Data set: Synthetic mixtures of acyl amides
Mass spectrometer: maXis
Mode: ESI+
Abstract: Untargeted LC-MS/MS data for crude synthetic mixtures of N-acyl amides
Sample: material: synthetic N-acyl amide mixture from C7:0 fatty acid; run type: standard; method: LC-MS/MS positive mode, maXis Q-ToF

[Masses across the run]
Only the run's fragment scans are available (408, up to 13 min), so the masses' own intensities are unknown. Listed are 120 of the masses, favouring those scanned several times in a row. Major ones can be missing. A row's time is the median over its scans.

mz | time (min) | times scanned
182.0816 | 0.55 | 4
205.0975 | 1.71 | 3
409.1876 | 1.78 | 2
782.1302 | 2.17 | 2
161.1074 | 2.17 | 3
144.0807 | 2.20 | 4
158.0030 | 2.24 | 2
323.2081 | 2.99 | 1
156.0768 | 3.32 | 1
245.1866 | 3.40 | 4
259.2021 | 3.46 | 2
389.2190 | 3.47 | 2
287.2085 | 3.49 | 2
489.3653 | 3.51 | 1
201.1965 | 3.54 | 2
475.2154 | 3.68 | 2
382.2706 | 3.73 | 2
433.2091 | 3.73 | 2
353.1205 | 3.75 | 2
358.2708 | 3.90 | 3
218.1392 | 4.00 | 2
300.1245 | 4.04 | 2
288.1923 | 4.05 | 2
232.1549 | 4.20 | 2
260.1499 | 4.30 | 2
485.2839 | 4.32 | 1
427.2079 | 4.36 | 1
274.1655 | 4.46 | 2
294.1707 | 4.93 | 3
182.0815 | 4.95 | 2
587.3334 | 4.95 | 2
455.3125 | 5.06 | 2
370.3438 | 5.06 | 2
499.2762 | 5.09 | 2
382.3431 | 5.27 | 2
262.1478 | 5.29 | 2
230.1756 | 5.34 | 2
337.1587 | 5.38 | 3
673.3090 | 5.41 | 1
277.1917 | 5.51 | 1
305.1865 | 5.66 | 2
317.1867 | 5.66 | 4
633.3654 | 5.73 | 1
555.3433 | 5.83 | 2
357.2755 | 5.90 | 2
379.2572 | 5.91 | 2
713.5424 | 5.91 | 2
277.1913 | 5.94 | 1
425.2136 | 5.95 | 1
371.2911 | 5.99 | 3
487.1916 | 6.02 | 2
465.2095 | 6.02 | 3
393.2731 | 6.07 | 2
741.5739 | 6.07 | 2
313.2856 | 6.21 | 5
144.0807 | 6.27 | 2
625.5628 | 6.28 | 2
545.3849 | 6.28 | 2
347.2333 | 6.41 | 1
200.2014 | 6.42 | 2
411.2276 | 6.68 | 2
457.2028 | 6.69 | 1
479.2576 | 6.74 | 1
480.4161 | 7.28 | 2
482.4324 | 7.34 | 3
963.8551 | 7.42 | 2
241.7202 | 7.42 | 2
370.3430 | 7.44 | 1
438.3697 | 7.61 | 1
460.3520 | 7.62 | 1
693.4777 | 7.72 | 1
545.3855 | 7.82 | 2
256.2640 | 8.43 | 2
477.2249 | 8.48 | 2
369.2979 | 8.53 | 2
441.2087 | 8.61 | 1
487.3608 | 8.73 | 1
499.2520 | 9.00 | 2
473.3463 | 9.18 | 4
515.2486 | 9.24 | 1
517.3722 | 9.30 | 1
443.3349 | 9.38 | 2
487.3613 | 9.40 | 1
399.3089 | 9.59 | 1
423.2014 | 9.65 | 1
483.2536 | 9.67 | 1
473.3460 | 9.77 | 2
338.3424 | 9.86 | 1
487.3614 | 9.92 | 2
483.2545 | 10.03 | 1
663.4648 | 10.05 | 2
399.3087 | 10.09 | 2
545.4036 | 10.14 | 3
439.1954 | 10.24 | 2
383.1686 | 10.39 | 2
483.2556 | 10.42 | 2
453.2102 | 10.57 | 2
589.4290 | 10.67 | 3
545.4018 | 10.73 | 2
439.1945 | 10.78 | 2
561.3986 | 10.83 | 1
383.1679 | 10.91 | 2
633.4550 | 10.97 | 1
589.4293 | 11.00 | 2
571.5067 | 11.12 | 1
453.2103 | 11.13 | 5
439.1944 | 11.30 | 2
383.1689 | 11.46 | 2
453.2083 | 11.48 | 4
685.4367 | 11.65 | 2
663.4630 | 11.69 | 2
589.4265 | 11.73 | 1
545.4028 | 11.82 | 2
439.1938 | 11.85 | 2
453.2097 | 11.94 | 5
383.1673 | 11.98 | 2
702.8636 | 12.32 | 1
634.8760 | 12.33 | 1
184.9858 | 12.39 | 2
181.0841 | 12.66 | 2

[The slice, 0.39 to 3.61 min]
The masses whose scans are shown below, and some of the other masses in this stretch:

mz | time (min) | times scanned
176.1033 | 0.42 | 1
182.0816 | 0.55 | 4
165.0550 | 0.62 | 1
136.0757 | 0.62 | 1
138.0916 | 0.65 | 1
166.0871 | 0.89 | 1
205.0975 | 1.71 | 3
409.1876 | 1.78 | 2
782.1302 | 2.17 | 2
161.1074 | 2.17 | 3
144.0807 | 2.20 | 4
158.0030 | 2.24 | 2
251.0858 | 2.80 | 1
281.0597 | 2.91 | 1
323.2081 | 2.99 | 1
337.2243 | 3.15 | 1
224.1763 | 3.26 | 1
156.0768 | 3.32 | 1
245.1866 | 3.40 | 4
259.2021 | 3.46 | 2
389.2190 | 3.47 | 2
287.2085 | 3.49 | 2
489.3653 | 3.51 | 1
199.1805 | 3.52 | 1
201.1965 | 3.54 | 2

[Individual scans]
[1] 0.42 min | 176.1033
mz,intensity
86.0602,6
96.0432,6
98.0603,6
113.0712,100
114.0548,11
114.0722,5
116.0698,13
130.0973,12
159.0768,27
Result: Neutral formula C6H13N3O3 ([M+H]+); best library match Citrulline, SMILES C(CCNC(=N)O)C(N)C(=O)O. Compound class: Carboxylic acids and derivatives.
Assigned peaks: 86.0602 C4H8NO+ (C2H6N2O2 lost); 113.0712 C5H9N2O+ (CH5NO2 lost); 114.0548 C5H8NO2+ (CH6N2O lost); 116.0698 C5H10NO2+ (piece *CCCC(N)C(=O)O); 159.0768 C6H11N2O3+ (NH3 lost)

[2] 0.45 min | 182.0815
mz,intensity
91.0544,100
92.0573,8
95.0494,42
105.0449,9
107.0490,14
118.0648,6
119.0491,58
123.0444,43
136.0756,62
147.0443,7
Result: Neutral formula C9H11NO3 ([M+H]+); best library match Tyrosine, SMILES NC(Cc1ccc(O)cc1)C(=O)O. Class: Carboxylic acids and derivatives.
Assigned peaks: 91.0544 C7H7+ benzyl/tropylium; 95.0494 C6H7O+ (piece *c1ccc(O)cc1); 107.0490 C7H7O+ hydroxybenzyl; 118.0648 C8H8N+ (CH2O2 + H2O lost); 119.0491 C8H7O+ (CH5NO2 lost); 136.0756 C8H10NO+ tyrosine immonium; 147.0443 C9H7O2+ (H2O + NH3 lost)

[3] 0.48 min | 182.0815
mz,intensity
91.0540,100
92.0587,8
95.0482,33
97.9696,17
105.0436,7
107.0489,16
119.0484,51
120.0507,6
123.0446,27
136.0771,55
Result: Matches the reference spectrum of Tyrosine. Formula C9H11NO3, ion [M+H]+, structure NC(Cc1ccc(O)cc1)C(=O)O.
Assigned peaks: 91.0540 C7H7+ benzyl/tropylium; 107.0489 C7H7O+ hydroxybenzyl; 119.0484 C8H7O+ (CH5NO2 lost)

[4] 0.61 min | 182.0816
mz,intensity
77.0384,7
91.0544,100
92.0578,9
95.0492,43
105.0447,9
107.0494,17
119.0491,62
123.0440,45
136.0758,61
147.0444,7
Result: [M+H]+ of Tyrosine (C9H11NO3); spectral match. NC(Cc1ccc(O)cc1)C(=O)O.
Assigned peaks: 77.0384 C6H5+ phenyl; 91.0544 C7H7+ benzyl/tropylium; 95.0492 C6H7O+ (piece *c1ccc(O)cc1); 107.0494 C7H7O+ hydroxybenzyl; 119.0491 C8H7O+ (CH5NO2 lost); 136.0758 C8H10NO+ tyrosine immonium; 147.0444 C9H7O2+ (H2O + NH3 lost)

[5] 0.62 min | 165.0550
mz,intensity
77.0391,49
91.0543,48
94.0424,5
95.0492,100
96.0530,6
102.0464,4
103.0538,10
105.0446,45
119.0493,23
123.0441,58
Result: Comes out with scan 2, and the two masses fit one molecule, C9H11NO3, as [M+H]+ there and [M+H-NH3]+ here. The ion is then C9H9O3+.
Assigned peaks: 77.0391 C6H5+ (C3H4O3 lost); 91.0543 C7H7+ (C2H2O3 lost); 95.0492 C6H7O+ (C3H2O2 lost); 103.0538 C8H7+ (CH2O3 lost); 119.0493 C8H7O+ (CH2O2 lost)

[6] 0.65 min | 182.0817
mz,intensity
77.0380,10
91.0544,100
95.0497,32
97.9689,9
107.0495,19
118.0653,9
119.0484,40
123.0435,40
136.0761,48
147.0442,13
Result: Neutral formula C9H11NO3 ([M+H]+); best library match Tyrosine, SMILES NC(Cc1ccc(O)cc1)C(=O)O.
Assigned peaks: 77.0380 C6H5+ phenyl; 91.0544 C7H7+ benzyl/tropylium; 95.0497 C6H7O+ (piece *c1ccc(O)cc1); 107.0495 C7H7O+ hydroxybenzyl; 119.0484 C8H7O+ (CH5NO2 lost); 136.0761 C8H10NO+ tyrosine immonium

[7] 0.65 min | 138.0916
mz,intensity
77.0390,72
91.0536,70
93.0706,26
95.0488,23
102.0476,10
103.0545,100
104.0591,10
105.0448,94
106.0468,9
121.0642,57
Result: Ion formula C8H12NO+; adduct and structure open. (p = 1.00). Likely class: Benzene and substituted derivatives.
Assigned peaks: 77.0390 C6H5+ (C2H7NO lost); 91.0536 C7H7+ (CH5NO lost); 93.0706 C7H9+ (CH3NO lost); 95.0488 C6H7O+ (C2H5N lost); 103.0545 C8H7+ (H2O + NH3 lost); 121.0642 C8H9O+ (NH3 lost)

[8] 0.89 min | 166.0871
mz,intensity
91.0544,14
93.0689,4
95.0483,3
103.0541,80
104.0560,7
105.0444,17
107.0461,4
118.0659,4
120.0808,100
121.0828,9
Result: Neutral formula C9H11NO2 ([M+H]+); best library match Phenylalanine, SMILES NC(Cc1ccccc1)C(=O)O.
Assigned peaks: 91.0544 C7H7+ benzyl/tropylium; 93.0689 C7H9+ (piece *Cc1ccccc1); 95.0483 C6H7O+ (C3H5NO lost); 103.0541 C8H7+ (CH5NO2 lost); 118.0659 C8H8N+ (CH4O2 lost); 120.0808 C8H10N+ phenylalanine immonium

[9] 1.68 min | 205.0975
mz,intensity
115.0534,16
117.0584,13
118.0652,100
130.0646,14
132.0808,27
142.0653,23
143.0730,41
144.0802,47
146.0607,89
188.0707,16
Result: [M+H]+ of Tryptophan (C11H12N2O2); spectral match. NC(Cc1c[nH]c2ccccc12)C(=O)O.
Assigned peaks: 115.0534 C9H7+ (C2H6N2O2 lost); 118.0652 C8H8N+ (piece *c1c[nH]c2ccccc12); 130.0646 C9H8N+ indolylmethyl (quinolinium); 132.0808 C9H10N+ (piece *Cc1c[nH]c2ccccc12); 142.0653 C10H8N+ (CH5NO2 lost); 143.0730 C10H9N+•; 144.0802 C10H10N+ (CH3NO2 lost); 146.0607 C9H8NO+ (C2H5NO lost); 188.0707 C11H10NO2+ (NH3 lost)

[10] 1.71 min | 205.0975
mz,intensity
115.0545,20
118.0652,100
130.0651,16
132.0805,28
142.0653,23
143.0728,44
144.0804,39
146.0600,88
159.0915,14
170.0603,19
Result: Tryptophan, C11H12N2O2, [M+H]+, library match (level 2). SMILES NC(Cc1c[nH]c2ccccc12)C(=O)O. Belongs to Organoheterocyclic compounds / Indoles and derivatives.
Assigned peaks: 115.0545 C9H7+ (C2H6N2O2 lost); 118.0652 C8H8N+ (piece *c1c[nH]c2ccccc12); 130.0651 C9H8N+ indolylmethyl (quinolinium); 132.0805 C9H10N+ (piece *Cc1c[nH]c2ccccc12); 142.0653 C10H8N+ (CH5NO2 lost); 143.0728 C10H9N+•; 144.0804 C10H10N+ (CH3NO2 lost); 146.0600 C9H8NO+ (C2H5NO lost); 159.0915 C10H11N2+ tryptophan immonium; 170.0603 C11H8NO+ (H2O + NH3 lost)

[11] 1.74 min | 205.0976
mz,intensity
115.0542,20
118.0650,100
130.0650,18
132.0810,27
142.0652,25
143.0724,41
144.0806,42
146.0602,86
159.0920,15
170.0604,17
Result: Putatively Tryptophan (C11H12N2O2, [M+H]+): NC(Cc1c[nH]c2ccccc12)C(=O)O. Compound class: Indoles and derivatives.
Assigned peaks: 115.0542 C9H7+ (C2H6N2O2 lost); 118.0650 C8H8N+ (piece *c1c[nH]c2ccccc12); 130.0650 C9H8N+ indolylmethyl (quinolinium); 132.0810 C9H10N+ (piece *Cc1c[nH]c2ccccc12); 142.0652 C10H8N+ (CH5NO2 lost); 143.0724 C10H9N+•; 144.0806 C10H10N+ (CH3NO2 lost); 146.0602 C9H8NO+ (C2H5NO lost); 159.0920 C10H11N2+ tryptophan immonium; 170.0604 C11H8NO+ (H2O + NH3 lost)

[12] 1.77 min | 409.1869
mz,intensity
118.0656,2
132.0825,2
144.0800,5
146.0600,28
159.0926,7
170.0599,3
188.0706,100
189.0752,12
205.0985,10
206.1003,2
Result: Ion formula C22H25N4O4+; adduct and structure open. (p = 0.99). Likely class: Indoles and derivatives.
Assigned peaks: 144.0800 C10H10N+; 146.0600 C9H8NO+; 159.0926 C10H11N2+; 188.0706 C11H10NO2+

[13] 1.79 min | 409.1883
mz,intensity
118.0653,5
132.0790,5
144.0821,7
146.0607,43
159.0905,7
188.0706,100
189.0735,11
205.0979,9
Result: Ion formula C22H25N4O4+; adduct and structure open. (p = 0.99). Likely class: Indoles and derivatives.
Assigned peaks: 118.0653 C8H8N+; 146.0607 C9H8NO+; 188.0706 C11H10NO2+; 205.0979 C11H13N2O2+

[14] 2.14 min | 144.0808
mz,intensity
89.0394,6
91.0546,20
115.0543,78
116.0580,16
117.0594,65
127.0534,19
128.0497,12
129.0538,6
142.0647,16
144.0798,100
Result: Ion formula C10H10N+; adduct and structure open. (p = 1.00). Likely class: Indoles and derivatives.
Assigned peaks: 89.0394 C7H5+ (C3H5N lost); 91.0546 C7H7+ (C3H3N lost); 115.0543 C9H7+ (CH3N lost); 127.0534 C10H7+ (NH3 lost); 128.0497 C9H6N+ (CH4 lost); 144.0798 precursor

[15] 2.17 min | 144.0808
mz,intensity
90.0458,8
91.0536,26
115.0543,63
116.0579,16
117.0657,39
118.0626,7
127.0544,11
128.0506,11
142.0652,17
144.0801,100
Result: Ion formula C10H10N+; adduct and structure open. (p = 1.00). Likely class: Indoles and derivatives.
Assigned peaks: 90.0458 C7H6+•; 91.0536 C7H7+ (C3H3N lost); 115.0543 C9H7+ (CH3N lost); 127.0544 C10H7+ (NH3 lost); 144.0801 precursor

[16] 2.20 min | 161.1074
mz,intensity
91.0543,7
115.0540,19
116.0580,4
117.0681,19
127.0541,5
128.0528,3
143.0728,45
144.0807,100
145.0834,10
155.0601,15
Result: [M+H]+ of C10H12N2, probably Tryptamine, NCCc1c[nH]c2ccccc12. (p = 0.83). Likely class: Indoles and derivatives.
Possible structures for C10H12N2 [M+H]+ (probability): Tryptamine, NCCc1c[nH]c2ccccc12: 0.83; not listed: 0.17
Assigned peaks: 91.0543 C7H7+ (C3H6N2 lost); 115.0540 C9H7+ (CH6N2 lost); 143.0728 C10H9N+•; 144.0807 C10H10N+ (NH3 lost)

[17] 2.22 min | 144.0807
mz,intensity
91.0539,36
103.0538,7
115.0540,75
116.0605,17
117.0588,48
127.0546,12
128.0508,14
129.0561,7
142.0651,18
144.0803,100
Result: Elutes with scan 16, and the two masses fit one molecule, C10H12N2, as [M+H]+ there and [M+H-NH3]+ here. So this ion is probably C10H10N+.
Assigned peaks: 91.0539 C7H7+ (C3H3N lost); 103.0538 C8H7+ (C2H3N lost); 115.0540 C9H7+ (CH3N lost); 127.0546 C10H7+ (NH3 lost); 144.0803 precursor

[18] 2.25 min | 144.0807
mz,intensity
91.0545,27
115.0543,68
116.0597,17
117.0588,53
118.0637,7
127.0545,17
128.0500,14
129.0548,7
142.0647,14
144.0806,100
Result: Comes out with scan 16, and the two masses fit one molecule, C10H12N2, as [M+H]+ there and [M+H-NH3]+ here. So this ion is probably C10H10N+.
Assigned peaks: 91.0545 C7H7+ (C3H3N lost); 115.0543 C9H7+ (CH3N lost); 127.0545 C10H7+ (NH3 lost); 128.0500 C9H6N+ (CH4 lost); 144.0806 precursor

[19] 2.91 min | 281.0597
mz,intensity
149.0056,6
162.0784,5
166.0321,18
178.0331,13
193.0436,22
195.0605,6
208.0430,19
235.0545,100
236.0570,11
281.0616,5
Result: Likely formula C12H12N2O4S ([M+H]+, ion C12H13N2O4S+). (p = 0.91).
Assigned peaks: 149.0056 C8H5OS+; 166.0321 C8H8NOS+; 178.0331 C9H8NOS+; 193.0436 C9H9N2OS+ (C3H4O3 lost); 208.0430 C10H10NO2S+ (C2H3NO2 lost); 235.0545 C11H11N2O2S+ (CH2O2 lost); 281.0616 precursor

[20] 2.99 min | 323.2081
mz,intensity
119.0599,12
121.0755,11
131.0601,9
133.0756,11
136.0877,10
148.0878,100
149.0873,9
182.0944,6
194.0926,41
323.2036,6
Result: By mass alone: 133.0756 C8H9N2+, 131.0601 C8H7N2+.

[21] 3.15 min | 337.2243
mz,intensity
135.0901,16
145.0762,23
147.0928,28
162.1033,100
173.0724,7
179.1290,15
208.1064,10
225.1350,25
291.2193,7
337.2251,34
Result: By mass alone: 145.0762 C9H9N2+.

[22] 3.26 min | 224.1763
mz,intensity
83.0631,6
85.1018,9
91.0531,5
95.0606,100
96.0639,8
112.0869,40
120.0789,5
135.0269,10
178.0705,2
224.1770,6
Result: [M+H]+ of C12H21N3O; a weak lead is N-[2-(1H-imidazol-5-yl)ethyl]heptanamide, CCCCCCC(=O)NCCc1cnc[nH]1 or something close to it. (p = 0.59).
Assigned peaks: 85.1018 C6H13+; 95.0606 C5H7N2+; 112.0869 C5H10N3+; 224.1770 precursor

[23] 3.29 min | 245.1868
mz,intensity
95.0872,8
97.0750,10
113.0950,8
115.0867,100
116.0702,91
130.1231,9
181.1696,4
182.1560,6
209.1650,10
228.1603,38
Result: [M+H]+ of Ornithine-C7:0 (C12H24N2O3); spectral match. CCCCCCC(=O)NC(CCCN)C(=O)O.
Assigned peaks: 115.0867 C5H11N2O+; 116.0702 C5H10NO2+ (piece *C(CCCN)C(=O)O); 130.1231 C7H16NO+ (piece *NC(=O)CCCCCC); 181.1696 C11H21N2+ (CH2O2 + H2O lost); 228.1603 C12H22NO3+ (NH3 lost)

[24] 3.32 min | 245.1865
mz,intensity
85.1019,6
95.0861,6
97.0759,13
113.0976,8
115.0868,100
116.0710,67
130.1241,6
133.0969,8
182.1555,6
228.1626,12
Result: Putatively Ornithine-C7:0 (C12H24N2O3, [M+H]+): CCCCCCC(=O)NC(CCCN)C(=O)O.
Assigned peaks: 85.1019 C6H13+ (piece *CCCCCC); 95.0861 C7H11+; 97.0759 C5H9N2+; 115.0868 C5H11N2O+; 116.0710 C5H10NO2+ (piece *C(CCCN)C(=O)O); 133.0969 C5H13N2O2+ (piece *NC(CCCN)C(=O)O)

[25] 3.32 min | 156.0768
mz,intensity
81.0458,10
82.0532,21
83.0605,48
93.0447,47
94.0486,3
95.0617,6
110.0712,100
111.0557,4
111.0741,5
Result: Putatively histidine (C6H9N3O2, [M+H]+): C(=O)(O)C(N)Cc1cnc[nH]1 A positional isomer or stereoisomer could give the same spectrum.
Assigned peaks: 83.0605 C4H7N2+ (piece *Cc1cnc[nH]1); 93.0447 C5H5N2+ (CH5NO2 lost); 110.0712 C5H8N3+ histidine immonium; 111.0557 C5H7N2O+ (CH3NO lost)

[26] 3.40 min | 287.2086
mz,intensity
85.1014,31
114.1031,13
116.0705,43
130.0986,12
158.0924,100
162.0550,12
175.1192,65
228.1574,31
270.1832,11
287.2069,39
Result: Likely formula C13H26N4O3 ([M+H]+, ion C13H27N4O3+). (p = 0.98). Likely class: Carboxylic acids and derivatives.
Assigned peaks: 85.1014 C6H13+; 114.1031 C5H12N3+; 116.0705 C5H10NO2+; 158.0924 C6H12N3O2+; 175.1192 C6H15N4O2+; 287.2069 precursor

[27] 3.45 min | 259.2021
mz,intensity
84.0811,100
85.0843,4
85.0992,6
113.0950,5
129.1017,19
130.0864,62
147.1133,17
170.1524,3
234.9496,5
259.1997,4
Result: Likely formula C13H26N2O3 ([M+H]+, ion C13H27N2O3+). (p = 0.94). Likely class: Carboxylic acids and derivatives.
Assigned peaks: 84.0811 C5H10N+; 129.1017 C6H13N2O+; 130.0864 C6H12NO2+; 147.1133 C6H15N2O2+; 259.1997 precursor

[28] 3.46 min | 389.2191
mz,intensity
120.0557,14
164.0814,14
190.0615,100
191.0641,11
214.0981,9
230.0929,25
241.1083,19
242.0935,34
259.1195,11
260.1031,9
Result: C20H29N4O4+ fits the precursor's mass; [M+H]+ of C20H28N4O4. Structure not assigned.
Assigned peaks: 120.0557 C6H6N3+; 164.0814 C8H10N3O+; 190.0615 C9H8N3O2+; 214.0981 C12H12N3O+; 230.0929 C12H12N3O2+; 241.1083 C13H13N4O+; 259.1195 C13H15N4O2+; 260.1031 C13H14N3O3+

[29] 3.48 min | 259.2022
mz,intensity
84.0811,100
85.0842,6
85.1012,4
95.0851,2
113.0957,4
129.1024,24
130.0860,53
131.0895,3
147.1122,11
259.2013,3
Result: Likely formula C13H26N2O3 ([M+H]+, ion C13H27N2O3+). (p = 0.94). Likely class: Carboxylic acids and derivatives.
Assigned peaks: 84.0811 C5H10N+; 129.1024 C6H13N2O+; 130.0860 C6H12NO2+; 147.1122 C6H15N2O2+; 259.2013 precursor

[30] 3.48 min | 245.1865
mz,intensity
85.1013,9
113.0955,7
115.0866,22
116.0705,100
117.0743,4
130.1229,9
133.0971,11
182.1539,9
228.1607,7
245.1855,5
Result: C12H24N2O3, seen as [M+H]+. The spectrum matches Ornithine-C7:0, CCCCCCC(=O)NC(CCCN)C(=O)O (MSI level 2).
Assigned peaks: 85.1013 C6H13+ (piece *CCCCCC); 113.0955 C7H13O+ (piece *C(=O)CCCCCC); 115.0866 C5H11N2O+; 116.0705 C5H10NO2+ (piece *C(CCCN)C(=O)O); 130.1229 C7H16NO+ (piece *NC(=O)CCCCCC); 133.0971 C5H13N2O2+ (piece *NC(CCCN)C(=O)O); 182.1539 C11H20NO+ (CH5NO2 lost); 245.1855 precursor

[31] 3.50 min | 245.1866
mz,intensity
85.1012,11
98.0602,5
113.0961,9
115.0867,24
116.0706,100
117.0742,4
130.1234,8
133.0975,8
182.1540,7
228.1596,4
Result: Neutral formula C12H24N2O3 ([M+H]+); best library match Ornithine-C7:0, SMILES CCCCCCC(=O)NC(CCCN)C(=O)O.
Assigned peaks: 85.1012 C6H13+ (piece *CCCCCC); 98.0602 C5H8NO+; 113.0961 C7H13O+ (piece *C(=O)CCCCCC); 115.0867 C5H11N2O+; 116.0706 C5H10NO2+ (piece *C(CCCN)C(=O)O); 130.1234 C7H16NO+ (piece *NC(=O)CCCCCC); 133.0975 C5H13N2O2+ (piece *NC(CCCN)C(=O)O); 182.1540 C11H20NO+ (CH5NO2 lost); 228.1596 C12H22NO3+ (NH3 lost)

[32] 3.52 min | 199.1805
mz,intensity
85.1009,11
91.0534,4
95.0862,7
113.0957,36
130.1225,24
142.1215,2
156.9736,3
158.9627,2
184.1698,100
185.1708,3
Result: Best ion formula, uncertain: C11H23N2O+.

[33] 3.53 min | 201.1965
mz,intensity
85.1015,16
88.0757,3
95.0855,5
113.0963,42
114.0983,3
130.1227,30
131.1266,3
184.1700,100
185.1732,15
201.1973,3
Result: Likely formula C11H24N2O ([M+H]+, ion C11H25N2O+). (p = 1.00). Likely class: Carboximidic acids and derivatives.
Assigned peaks: 85.1015 C6H13+; 95.0855 C7H11+; 113.0963 C7H13O+ (C4H12N2 lost); 130.1227 C7H16NO+ (C4H9N lost); 184.1700 C11H22NO+ (NH3 lost); 201.1973 precursor

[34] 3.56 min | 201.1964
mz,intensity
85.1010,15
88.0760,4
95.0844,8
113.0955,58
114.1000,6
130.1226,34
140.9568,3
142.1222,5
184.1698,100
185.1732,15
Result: Likely formula C11H24N2O ([M+H]+, ion C11H25N2O+). (p = 0.99). Likely class: Carboximidic acids and derivatives.
Assigned peaks: 85.1010 C6H13+; 88.0760 C4H10NO+; 113.0955 C7H13O+ (C4H12N2 lost); 130.1226 C7H16NO+ (C4H9N lost); 142.1222 C8H16NO+ (C3H9N lost); 184.1698 C11H22NO+ (NH3 lost)

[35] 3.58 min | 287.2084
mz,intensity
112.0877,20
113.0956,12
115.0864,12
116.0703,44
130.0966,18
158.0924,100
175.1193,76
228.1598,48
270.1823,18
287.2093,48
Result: Likely formula C13H26N4O3 ([M+H]+, ion C13H27N4O3+). (p = 0.99).
Assigned peaks: 112.0877 C5H10N3+; 113.0956 C7H13O+; 115.0864 C5H11N2O+; 116.0703 C5H10NO2+; 130.0966 C5H12N3O+; 158.0924 C6H12N3O2+; 175.1193 C6H15N4O2+; 228.1598 C12H22NO3+ (CH5N3 lost); 270.1823 C13H24N3O3+ (NH3 lost); 287.2093 precursor

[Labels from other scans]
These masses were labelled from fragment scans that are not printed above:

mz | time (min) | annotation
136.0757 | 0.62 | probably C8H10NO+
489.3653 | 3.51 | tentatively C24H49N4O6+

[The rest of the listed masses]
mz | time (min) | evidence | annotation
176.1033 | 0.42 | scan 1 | putatively Citrulline, C6H13N3O3 [M+H]+
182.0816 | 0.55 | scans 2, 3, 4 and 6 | putatively Tyrosine, C9H11NO3 [M+H]+
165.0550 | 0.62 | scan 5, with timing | probably [M+H-NH3]+ of the molecule that gives 182.0816 (putatively Tyrosine)
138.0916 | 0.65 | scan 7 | C8H12NO+
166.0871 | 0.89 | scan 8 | putatively Phenylalanine, C9H11NO2 [M+H]+
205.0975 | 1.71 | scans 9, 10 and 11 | putatively Tryptophan, C11H12N2O2 [M+H]+
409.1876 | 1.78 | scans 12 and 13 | C22H25N4O4+
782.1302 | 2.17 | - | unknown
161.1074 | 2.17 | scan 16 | likely Tryptamine, C10H12N2 [M+H]+
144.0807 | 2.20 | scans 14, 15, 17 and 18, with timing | probably [M+H-NH3]+ of the molecule that gives 161.1074 (likely Tryptamine)
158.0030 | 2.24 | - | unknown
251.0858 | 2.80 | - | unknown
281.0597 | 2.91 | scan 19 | probably C12H12N2O4S [M+H]+
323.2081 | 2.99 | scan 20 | unknown
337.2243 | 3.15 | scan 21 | unknown
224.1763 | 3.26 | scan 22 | tentatively N-[2-(1H-imidazol-5-yl)ethyl]heptanamide or an isomer, C12H21N3O [M+H]+
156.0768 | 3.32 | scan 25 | putatively histidine, C6H9N3O2 [M+H]+
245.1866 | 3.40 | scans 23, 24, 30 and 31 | putatively Ornithine-C7:0, C12H24N2O3 [M+H]+
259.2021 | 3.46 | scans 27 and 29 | probably C13H26N2O3 [M+H]+
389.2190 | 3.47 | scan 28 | probably C20H28N4O4 [M+H]+
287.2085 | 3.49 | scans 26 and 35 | probably C13H26N4O3 [M+H]+
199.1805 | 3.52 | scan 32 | tentatively C11H23N2O+
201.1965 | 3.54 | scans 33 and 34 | probably C11H24N2O [M+H]+

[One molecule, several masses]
- At 0.55 min, 2 masses probably come from one molecule, putatively Tyrosine (C9H11NO3): 182.0816 [M+H]+ and 165.0550 [M+H-NH3]+.
- At 2.17 min, 2 masses probably come from one molecule, likely Tryptamine (C10H12N2): 161.1074 [M+H]+ and 144.0807 [M+H-NH3]+.